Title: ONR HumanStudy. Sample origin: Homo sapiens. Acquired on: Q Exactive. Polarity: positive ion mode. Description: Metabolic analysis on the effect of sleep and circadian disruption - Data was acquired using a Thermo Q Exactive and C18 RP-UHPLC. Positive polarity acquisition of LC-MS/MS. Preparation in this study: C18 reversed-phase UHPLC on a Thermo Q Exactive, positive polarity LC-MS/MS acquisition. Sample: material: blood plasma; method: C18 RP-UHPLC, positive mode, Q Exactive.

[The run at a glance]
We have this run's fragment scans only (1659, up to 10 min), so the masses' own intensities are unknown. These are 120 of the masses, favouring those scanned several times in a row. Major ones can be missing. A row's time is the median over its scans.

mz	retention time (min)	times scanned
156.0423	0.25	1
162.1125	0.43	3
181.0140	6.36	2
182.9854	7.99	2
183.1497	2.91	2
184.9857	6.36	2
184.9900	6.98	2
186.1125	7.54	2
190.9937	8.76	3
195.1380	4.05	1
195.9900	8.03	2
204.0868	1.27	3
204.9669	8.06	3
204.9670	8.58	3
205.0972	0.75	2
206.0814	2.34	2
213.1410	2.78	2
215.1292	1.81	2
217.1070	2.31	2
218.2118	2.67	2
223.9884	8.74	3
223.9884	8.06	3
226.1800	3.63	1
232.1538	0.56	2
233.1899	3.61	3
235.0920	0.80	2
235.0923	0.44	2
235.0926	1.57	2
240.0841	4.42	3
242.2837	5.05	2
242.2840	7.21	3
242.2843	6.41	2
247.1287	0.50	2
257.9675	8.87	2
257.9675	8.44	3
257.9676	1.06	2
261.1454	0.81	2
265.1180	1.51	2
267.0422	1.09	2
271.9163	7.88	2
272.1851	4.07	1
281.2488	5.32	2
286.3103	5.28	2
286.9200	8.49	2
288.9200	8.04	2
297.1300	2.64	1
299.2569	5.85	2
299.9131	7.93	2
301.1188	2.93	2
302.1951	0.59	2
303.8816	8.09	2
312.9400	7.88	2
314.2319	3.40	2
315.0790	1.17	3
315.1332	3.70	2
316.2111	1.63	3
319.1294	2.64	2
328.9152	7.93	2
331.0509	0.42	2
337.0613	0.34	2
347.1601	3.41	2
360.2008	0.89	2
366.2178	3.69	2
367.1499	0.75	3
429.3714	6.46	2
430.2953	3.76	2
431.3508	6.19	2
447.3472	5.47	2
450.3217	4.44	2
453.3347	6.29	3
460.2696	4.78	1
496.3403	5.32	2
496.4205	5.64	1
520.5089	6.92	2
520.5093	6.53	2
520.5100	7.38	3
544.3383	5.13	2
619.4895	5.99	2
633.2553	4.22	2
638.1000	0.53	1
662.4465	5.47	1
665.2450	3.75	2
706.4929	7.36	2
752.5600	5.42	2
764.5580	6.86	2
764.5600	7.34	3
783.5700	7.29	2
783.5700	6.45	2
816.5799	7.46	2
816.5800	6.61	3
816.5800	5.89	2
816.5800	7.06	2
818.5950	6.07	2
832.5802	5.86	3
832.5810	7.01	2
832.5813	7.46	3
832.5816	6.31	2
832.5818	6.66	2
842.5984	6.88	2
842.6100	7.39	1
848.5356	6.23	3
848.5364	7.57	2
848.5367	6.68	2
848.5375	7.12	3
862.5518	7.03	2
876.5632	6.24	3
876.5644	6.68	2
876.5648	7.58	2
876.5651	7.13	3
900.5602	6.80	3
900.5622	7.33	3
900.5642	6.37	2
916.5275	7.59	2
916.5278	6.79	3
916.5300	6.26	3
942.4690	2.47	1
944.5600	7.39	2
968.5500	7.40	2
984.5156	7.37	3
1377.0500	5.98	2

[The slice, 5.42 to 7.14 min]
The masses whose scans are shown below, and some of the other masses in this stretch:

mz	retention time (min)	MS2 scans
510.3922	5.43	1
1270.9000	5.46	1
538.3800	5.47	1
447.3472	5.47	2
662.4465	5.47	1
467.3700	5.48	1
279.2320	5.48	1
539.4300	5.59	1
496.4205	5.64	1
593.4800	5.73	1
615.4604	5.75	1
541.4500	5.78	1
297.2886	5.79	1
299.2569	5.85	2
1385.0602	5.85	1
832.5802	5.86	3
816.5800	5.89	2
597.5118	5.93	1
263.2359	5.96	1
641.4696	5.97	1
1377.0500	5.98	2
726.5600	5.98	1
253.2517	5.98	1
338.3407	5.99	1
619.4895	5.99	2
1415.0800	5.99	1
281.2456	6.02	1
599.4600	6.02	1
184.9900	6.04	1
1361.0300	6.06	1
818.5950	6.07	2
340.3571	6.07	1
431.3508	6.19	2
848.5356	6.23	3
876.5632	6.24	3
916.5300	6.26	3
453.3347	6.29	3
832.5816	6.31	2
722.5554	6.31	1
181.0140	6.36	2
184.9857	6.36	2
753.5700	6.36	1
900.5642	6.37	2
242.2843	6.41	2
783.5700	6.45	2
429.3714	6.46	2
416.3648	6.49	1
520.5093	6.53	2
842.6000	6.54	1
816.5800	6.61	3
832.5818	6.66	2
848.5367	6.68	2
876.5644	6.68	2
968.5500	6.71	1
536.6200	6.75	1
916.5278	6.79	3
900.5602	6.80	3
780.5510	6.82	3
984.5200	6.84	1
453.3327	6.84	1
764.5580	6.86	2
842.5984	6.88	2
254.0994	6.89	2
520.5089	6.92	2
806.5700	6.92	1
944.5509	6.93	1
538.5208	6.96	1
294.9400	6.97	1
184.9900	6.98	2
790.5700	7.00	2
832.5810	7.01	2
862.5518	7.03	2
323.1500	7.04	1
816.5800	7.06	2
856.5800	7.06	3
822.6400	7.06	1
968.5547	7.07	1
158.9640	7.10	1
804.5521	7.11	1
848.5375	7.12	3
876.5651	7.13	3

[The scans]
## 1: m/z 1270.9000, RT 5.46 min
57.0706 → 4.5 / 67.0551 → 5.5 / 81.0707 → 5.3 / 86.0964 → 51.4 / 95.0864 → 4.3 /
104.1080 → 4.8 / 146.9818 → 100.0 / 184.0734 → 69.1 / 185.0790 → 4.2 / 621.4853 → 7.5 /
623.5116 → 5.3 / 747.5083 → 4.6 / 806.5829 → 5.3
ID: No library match. No confident formula. Fragments with one fitting formula: 86.0964 C5H12N+, 81.0707 C6H9+, 67.0551 C5H7+.

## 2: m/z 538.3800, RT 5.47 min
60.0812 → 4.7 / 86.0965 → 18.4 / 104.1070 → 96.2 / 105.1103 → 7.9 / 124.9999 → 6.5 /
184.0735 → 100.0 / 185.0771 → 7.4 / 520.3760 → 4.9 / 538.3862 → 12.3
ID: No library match. No confident formula. Fragments with one fitting formula: 104.1070 C5H14NO+, 86.0965 C5H12N+.

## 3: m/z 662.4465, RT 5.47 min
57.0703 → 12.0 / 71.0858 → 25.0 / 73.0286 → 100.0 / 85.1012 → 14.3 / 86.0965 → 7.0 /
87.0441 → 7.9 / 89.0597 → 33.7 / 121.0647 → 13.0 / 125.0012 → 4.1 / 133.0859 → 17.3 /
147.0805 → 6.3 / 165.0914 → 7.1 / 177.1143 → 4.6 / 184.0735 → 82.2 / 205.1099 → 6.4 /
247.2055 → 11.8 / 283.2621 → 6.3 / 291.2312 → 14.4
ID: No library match. No confident formula. Fragments with one fitting formula: 89.0597 C4H9O2+, 87.0441 C4H7O2+, 86.0965 C5H12N+, 85.1012 C6H13+, 73.0286 C3H5O2+, 71.0858 C5H11+, 57.0703 C4H9+.

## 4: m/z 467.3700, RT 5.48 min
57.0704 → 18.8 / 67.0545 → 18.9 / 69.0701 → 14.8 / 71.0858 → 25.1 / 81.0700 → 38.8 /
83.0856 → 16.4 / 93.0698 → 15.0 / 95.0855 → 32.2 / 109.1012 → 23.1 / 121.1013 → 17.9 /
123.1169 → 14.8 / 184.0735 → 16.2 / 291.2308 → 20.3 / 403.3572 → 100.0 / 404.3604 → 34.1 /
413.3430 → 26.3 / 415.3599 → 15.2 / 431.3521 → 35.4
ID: Tentative composition C28H51O5+. (p = 0.89).
Peak formulas, by exact mass:
431.3521: C28H47O3+ (2 H2O lost)
413.3430: C28H45O2+ (3 H2O lost)
403.3572: C27H47O2+ (CH2O2 + H2O lost)
291.2308: C19H31O2+ (C9H20O3 lost)
123.1169: C9H15+
121.1013: C9H13+
109.1012: C8H13+
95.0855: C7H11+
93.0698: C7H9+
83.0856: C6H11+
81.0700: C6H9+
71.0858: C5H11+
69.0701: C5H9+
67.0545: C5H7+
57.0704: C4H9+

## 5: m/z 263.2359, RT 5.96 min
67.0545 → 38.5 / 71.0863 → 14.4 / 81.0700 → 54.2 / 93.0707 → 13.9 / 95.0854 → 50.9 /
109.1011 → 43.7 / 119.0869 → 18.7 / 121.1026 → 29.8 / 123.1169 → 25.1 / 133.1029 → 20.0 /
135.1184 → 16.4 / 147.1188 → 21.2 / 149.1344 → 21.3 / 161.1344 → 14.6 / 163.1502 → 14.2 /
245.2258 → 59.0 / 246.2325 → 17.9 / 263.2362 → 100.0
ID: Composition C18H31O+; not identified further. (p = 1.00). Likely class: Fatty Acyls.
Peak formulas, by exact mass:
263.2362: C18H31O+ (precursor)
245.2258: C18H29+ (H2O lost)
123.1169: C9H15+ (C9H16O lost)
109.1011: C8H13+ (C10H18O lost)
95.0854: C7H11+ (C11H20O lost)
93.0707: C7H9+ (C11H22O lost)
81.0700: C6H9+ (C12H22O lost)
71.0863: C5H11+ (C13H20O lost)
67.0545: C5H7+ (C13H24O lost)

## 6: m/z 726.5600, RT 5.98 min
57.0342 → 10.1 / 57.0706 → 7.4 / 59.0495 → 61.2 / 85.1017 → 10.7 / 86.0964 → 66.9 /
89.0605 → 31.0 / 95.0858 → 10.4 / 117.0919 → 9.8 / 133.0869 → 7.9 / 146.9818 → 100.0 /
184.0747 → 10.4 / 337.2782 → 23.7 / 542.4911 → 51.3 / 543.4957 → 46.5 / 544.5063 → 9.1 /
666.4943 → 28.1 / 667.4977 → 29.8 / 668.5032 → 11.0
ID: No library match. No confident formula. Fragments with one fitting formula: 117.0919 C6H13O2+, 95.0858 C7H11+, 89.0605 C4H9O2+, 86.0964 C5H12N+, 85.1017 C6H13+, 59.0495 C3H7O+, 57.0706 C4H9+, 57.0342 C3H5O+.

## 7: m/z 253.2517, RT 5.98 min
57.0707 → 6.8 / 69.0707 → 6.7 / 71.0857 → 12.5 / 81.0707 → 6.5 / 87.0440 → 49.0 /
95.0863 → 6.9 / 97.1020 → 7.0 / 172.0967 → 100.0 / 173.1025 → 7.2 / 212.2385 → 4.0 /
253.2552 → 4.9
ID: Composition C17H33O+; not identified further. A better scan would help confirm this. Much of the strong signal is not assigned to this ion.

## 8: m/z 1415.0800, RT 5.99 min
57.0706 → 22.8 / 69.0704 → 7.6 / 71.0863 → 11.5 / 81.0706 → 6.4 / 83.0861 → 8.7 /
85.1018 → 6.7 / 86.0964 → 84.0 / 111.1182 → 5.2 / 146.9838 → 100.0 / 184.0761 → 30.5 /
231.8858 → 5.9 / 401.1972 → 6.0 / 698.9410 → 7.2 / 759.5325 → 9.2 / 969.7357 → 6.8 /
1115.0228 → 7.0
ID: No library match. No confident formula. Fragments with one fitting formula: 86.0964 C5H12N+, 85.1018 C6H13+, 83.0861 C6H11+, 81.0706 C6H9+, 71.0863 C5H11+, 69.0704 C5H9+, 57.0706 C4H9+.

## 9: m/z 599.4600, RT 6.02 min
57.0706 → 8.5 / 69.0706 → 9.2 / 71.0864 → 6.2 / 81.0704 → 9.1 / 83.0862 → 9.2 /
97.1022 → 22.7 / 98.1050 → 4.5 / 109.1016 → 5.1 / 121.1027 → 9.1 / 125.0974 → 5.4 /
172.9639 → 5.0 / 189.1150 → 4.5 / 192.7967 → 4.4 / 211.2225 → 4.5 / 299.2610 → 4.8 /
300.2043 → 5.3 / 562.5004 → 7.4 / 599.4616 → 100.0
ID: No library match. No confident formula. Fragments with one fitting formula: 109.1016 C8H13+, 83.0862 C6H11+, 81.0704 C6H9+, 71.0864 C5H11+, 69.0706 C5H9+, 57.0706 C4H9+.

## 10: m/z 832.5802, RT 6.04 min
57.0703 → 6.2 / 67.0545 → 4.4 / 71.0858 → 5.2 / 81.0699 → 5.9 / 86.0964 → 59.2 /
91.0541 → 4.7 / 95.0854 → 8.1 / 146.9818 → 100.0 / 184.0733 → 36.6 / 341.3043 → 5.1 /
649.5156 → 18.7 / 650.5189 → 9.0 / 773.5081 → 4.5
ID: Ion C46H84NNaO8P+, likely [M+Na]+ of C46H84NO8P; structure open. (p = 0.85).
Peak formulas, by exact mass:
773.5081: C43H75NaO8P+ (C3H9N lost)
341.3043: C21H41O3+
146.9818: C2H5NaO4P+
95.0854: C7H11+
91.0541: C7H7+
86.0964: C5H12N+
81.0699: C6H9+
71.0858: C5H11+
67.0545: C5H7+
57.0703: C4H9+

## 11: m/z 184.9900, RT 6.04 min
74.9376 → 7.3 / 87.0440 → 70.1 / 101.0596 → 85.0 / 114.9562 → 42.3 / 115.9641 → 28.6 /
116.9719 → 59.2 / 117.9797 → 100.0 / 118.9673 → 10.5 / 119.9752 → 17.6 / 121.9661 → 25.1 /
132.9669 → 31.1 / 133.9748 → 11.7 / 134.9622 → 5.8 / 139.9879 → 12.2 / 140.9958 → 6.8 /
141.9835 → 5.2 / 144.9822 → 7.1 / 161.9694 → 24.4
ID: Likely inorganic or metal-containing ion. (p = 0.80)

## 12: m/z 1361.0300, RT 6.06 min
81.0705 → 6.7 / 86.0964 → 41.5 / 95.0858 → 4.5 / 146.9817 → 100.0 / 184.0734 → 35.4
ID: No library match. No confident formula. Fragments with one fitting formula: 86.0964 C5H12N+, 81.0705 C6H9+.

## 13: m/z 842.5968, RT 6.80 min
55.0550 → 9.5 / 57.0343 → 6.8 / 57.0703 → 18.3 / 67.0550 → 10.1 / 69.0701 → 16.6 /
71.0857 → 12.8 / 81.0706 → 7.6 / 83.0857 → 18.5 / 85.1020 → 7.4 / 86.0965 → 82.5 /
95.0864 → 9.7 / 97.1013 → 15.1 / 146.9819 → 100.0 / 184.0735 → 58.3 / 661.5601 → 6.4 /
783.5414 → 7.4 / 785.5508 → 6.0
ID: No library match. No confident formula. Fragments with one fitting formula: 97.1013 C7H13+, 95.0864 C7H11+, 86.0965 C5H12N+, 85.1020 C6H13+, 83.0857 C6H11+, 81.0706 C6H9+, 71.0857 C5H11+, 69.0701 C5H9+, 67.0550 C5H7+, 57.0703 C4H9+, 57.0343 C3H5O+, 55.0550 C4H7+.

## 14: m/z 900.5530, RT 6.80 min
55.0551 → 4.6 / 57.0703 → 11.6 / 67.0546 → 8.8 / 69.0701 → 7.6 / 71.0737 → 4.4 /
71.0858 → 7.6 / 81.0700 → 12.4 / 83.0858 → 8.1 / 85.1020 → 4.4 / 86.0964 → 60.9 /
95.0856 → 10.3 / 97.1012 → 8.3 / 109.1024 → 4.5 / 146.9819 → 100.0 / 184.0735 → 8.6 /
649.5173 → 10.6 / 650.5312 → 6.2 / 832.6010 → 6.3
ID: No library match. No confident formula. Fragments with one fitting formula: 97.1012 C7H13+, 95.0856 C7H11+, 86.0964 C5H12N+, 83.0858 C6H11+, 81.0700 C6H9+, 71.0858 C5H11+, 69.0701 C5H9+, 67.0546 C5H7+, 57.0703 C4H9+.

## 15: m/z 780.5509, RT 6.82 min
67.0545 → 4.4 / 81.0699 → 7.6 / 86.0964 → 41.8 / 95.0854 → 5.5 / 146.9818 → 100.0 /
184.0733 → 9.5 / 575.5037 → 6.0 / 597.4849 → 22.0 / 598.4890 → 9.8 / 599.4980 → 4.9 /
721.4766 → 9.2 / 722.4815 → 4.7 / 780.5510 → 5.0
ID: Ion C42H80NNaO8P+, likely [M+Na]+ of C42H80NO8P; structure open. (p = 0.82). Likely class: Glycerophospholipids.
Peak formulas, by exact mass:
780.5510: C42H80NNaO8P+ (precursor)
721.4766: C39H71NaO8P+ (C3H9N lost)
146.9818: C2H5NaO4P+
95.0854: C7H11+
86.0964: C5H12N+
81.0699: C6H9+
67.0545: C5H7+

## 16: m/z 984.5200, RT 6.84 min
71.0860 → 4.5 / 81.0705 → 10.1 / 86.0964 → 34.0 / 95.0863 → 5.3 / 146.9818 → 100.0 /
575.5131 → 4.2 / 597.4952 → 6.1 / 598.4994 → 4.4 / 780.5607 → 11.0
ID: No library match. No confident formula. Fragments with one fitting formula: 95.0863 C7H11+, 86.0964 C5H12N+, 81.0705 C6H9+.

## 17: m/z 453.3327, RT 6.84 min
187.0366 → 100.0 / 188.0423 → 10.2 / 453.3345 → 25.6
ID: Tentative composition C28H46NaO3+. Another ion of the same compound would help confirm this. (p = 0.72).
Peak formulas, by exact mass:
453.3345: C28H46NaO3+ (precursor)
187.0366: C9H8NaO3+

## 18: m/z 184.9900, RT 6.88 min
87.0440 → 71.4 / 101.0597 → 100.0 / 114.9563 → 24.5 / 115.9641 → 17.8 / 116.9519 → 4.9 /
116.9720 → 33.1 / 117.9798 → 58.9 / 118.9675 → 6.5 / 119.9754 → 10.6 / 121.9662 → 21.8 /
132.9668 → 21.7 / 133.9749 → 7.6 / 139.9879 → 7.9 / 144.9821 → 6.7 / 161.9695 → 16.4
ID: Likely inorganic or metal-containing ion. (p = 0.80)

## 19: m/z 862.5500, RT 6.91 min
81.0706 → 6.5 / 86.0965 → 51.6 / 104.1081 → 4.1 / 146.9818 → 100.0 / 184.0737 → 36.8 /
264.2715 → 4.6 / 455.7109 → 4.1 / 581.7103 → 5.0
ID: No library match. No confident formula. Fragments with one fitting formula: 86.0965 C5H12N+, 81.0706 C6H9+.

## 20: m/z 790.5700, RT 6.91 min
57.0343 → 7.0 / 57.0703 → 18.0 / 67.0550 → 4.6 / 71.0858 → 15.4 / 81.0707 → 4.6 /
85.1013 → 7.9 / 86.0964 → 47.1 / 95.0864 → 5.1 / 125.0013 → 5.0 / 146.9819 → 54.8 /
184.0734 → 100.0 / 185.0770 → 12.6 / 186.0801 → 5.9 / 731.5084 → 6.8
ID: Tentative composition C44H82NNaO7P+. (p = 0.56).
Peak formulas, by exact mass:
146.9819: C2H5NaO4P+
95.0864: C7H11+
86.0964: C5H12N+
85.1013: C6H13+
81.0707: C6H9+
71.0858: C5H11+
67.0550: C5H7+
57.0703: C4H9+
57.0343: C3H5O+

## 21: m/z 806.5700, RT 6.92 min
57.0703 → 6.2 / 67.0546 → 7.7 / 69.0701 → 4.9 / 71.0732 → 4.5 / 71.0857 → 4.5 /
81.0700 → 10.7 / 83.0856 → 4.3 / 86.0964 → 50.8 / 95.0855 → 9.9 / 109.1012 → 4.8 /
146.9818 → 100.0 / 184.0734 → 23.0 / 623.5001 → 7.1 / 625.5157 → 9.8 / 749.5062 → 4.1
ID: Ion C44H82NNaO8P+, likely [M+Na]+ of C44H82NO8P; structure open. (p = 0.82). Likely class: Glycerophospholipids.
Peak formulas, by exact mass:
749.5062: C41H75NaO8P+ (C3H7N lost)
146.9818: C2H5NaO4P+
109.1012: C8H13+
95.0855: C7H11+
86.0964: C5H12N+
83.0856: C6H11+
81.0700: C6H9+
71.0857: C5H11+
69.0701: C5H9+
67.0546: C5H7+
57.0703: C4H9+

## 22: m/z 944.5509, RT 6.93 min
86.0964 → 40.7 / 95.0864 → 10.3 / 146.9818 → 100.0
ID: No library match. No confident formula. Fragments with one fitting formula: 95.0864 C7H11+, 86.0964 C5H12N+.

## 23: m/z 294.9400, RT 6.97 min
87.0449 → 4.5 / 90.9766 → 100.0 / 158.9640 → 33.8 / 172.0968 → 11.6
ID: Likely salt cluster ion. (p = 0.80)

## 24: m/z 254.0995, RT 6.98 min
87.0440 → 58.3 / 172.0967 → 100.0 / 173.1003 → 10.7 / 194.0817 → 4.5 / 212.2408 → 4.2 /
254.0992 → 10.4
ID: [M+Na]+ of C10H17NO5; best candidate, uncertain: 2-[acetyl(2-acetyloxyethyl)amino]ethyl acetate, CC(=O)OCCN(CCOC(C)=O)C(C)=O. (p = 0.64).
Structure candidates for C10H17NO5 [M+Na]+, most likely first:
0.64 2-[acetyl(2-acetyloxyethyl)amino]ethyl acetate, CC(=O)OCCN(CCOC(C)=O)C(C)=O
0.36 none of these
Peak formulas, by exact mass:
254.0992: C10H17NNaO5+ (precursor)
194.0817: C10H12NO3+
172.0967: C8H14NO3+ (C2H3NaO2 lost)
87.0440: C4H7O2+ (C6H10NNaO3 lost)

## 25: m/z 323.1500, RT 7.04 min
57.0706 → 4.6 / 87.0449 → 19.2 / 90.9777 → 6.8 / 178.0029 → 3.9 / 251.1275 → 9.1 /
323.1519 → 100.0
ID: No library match. No confident formula. Fragments with one fitting formula: 87.0449 C4H7O2+, 57.0706 C4H9+.

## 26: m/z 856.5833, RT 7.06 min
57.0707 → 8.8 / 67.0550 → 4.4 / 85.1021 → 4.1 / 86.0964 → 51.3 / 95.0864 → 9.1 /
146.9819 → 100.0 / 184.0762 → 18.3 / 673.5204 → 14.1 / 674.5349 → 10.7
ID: A weak lead: PC 40:6, C48H84NO8P, [M+Na]+. (p = 0.50).
Peak formulas, by exact mass:
184.0762: C12H10NO+
146.9819: C2H5NaO4P+
95.0864: C7H11+
86.0964: C5H12N+
85.1021: C6H13+
67.0550: C5H7+
57.0707: C4H9+

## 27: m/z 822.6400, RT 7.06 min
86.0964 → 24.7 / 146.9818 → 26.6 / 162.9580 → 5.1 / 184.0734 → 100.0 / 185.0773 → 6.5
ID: Likely the lipid PC O-40:5 (C48H88NO7P, [M+H]+). (p = 0.88).
Peak formulas, by exact mass:
184.0734: C5H15NO4P+
86.0964: C5H12N+

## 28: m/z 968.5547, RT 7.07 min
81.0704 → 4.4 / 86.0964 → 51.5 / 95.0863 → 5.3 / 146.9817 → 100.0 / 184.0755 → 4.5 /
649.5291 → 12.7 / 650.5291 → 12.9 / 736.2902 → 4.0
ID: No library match. No confident formula. Fragments with one fitting formula: 95.0863 C7H11+, 86.0964 C5H12N+.

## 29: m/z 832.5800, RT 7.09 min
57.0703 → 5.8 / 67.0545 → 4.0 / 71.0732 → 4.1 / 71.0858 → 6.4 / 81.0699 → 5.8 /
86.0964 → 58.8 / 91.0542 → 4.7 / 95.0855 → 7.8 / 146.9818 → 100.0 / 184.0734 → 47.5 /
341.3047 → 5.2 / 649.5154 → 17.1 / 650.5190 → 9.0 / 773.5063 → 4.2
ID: Ion C46H84NNaO8P+, likely [M+Na]+ of C46H84NO8P; structure open. (p = 0.85).
Peak formulas, by exact mass:
773.5063: C43H75NaO8P+ (C3H9N lost)
341.3047: C21H41O3+
146.9818: C2H5NaO4P+
95.0855: C7H11+
91.0542: C7H7+
86.0964: C5H12N+
81.0699: C6H9+
71.0858: C5H11+
67.0545: C5H7+
57.0703: C4H9+

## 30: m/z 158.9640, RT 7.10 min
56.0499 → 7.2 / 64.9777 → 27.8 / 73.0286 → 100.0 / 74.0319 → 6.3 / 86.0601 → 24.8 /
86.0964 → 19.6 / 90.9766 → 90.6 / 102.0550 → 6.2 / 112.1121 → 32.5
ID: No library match. No confident formula.

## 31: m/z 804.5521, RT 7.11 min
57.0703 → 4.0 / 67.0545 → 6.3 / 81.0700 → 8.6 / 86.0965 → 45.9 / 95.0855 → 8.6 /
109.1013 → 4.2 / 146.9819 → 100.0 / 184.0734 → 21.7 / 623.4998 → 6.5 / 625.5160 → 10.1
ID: Ion C44H80NNaO8P+, likely [M+Na]+ of C44H80NO8P; structure open. (p = 0.73). Likely class: Glycerophospholipids.
Peak formulas, by exact mass:
146.9819: C2H5NaO4P+
109.1013: C8H13+
95.0855: C7H11+
86.0965: C5H12N+
81.0700: C6H9+
67.0545: C5H7+
57.0703: C4H9+

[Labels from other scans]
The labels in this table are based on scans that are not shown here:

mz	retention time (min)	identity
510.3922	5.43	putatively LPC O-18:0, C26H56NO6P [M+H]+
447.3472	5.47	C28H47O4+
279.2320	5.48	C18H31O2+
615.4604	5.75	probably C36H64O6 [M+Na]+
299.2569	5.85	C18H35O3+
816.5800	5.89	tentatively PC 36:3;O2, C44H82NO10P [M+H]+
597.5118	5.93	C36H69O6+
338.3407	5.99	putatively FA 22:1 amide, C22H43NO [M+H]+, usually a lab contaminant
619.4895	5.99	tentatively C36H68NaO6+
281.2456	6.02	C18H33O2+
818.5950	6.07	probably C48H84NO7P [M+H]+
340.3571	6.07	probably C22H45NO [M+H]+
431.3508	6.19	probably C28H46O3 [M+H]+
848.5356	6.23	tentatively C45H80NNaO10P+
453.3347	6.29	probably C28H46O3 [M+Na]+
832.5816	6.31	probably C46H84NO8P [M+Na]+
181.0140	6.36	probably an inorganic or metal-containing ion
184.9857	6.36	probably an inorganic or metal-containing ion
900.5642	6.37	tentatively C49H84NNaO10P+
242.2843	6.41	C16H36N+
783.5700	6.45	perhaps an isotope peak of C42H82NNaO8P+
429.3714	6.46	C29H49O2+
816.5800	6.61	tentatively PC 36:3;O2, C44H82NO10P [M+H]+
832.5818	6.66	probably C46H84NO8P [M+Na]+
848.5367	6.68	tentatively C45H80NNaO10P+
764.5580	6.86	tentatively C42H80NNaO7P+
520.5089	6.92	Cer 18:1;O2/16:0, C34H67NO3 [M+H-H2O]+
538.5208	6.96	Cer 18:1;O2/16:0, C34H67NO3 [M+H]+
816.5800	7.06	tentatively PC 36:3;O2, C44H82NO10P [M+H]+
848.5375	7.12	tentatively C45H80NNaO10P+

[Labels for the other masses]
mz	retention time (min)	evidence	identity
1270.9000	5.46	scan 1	unknown
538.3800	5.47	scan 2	unknown
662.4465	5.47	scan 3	unknown
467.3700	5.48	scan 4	tentatively C28H51O5+
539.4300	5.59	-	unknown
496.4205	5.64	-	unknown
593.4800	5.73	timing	probably [M+H]+ of the molecule that gives 615.4604 (C36H64O6)
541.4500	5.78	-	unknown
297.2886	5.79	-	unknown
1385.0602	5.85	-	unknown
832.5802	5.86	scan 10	probably C46H84NO8P [M+Na]+
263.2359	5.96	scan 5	C18H31O+
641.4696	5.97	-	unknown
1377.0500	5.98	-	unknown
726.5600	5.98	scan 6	unknown
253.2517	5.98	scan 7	probably C17H33O+ (the spectrum may be mixed)
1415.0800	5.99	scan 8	unknown
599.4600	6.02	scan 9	unknown
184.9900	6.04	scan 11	probably an inorganic or metal-containing ion
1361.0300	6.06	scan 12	unknown
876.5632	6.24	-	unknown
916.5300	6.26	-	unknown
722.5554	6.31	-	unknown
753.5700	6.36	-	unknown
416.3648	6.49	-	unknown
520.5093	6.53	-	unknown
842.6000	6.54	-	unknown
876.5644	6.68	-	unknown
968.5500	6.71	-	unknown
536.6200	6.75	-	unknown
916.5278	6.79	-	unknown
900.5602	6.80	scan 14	unknown
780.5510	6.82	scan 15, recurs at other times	probably C42H80NO8P [M+Na]+ (perhaps background, or a peak's tail)
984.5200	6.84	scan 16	unknown
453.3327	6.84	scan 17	tentatively C28H46NaO3+
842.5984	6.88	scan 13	unknown
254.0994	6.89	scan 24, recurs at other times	tentatively 2-[acetyl(2-acetyloxyethyl)amino]ethyl acetate, C10H17NO5 [M+Na]+, usually a lab contaminant (perhaps background, or a peak's tail)
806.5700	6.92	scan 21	probably C44H82NO8P [M+Na]+
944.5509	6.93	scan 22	unknown
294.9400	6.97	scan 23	probably a salt cluster ion
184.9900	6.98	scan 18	probably an inorganic or metal-containing ion
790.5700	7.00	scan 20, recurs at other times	tentatively C44H82NNaO7P+ (perhaps background, or a peak's tail)
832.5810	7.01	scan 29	probably C46H84NO8P [M+Na]+
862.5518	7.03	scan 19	unknown
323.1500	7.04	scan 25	unknown
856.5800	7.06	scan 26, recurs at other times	tentatively PC 40:6, C48H84NO8P [M+Na]+ (perhaps background, or a peak's tail)
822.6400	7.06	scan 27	likely PC O-40:5, C48H88NO7P [M+H]+
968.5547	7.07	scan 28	unknown
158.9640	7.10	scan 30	unknown
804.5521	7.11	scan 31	probably C44H80NO8P [M+Na]+
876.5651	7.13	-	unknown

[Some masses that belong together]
- At 5.75 min, 2 masses probably come from one molecule, C36H64O6: 615.4604 [M+Na]+ and 593.4800 [M+H]+.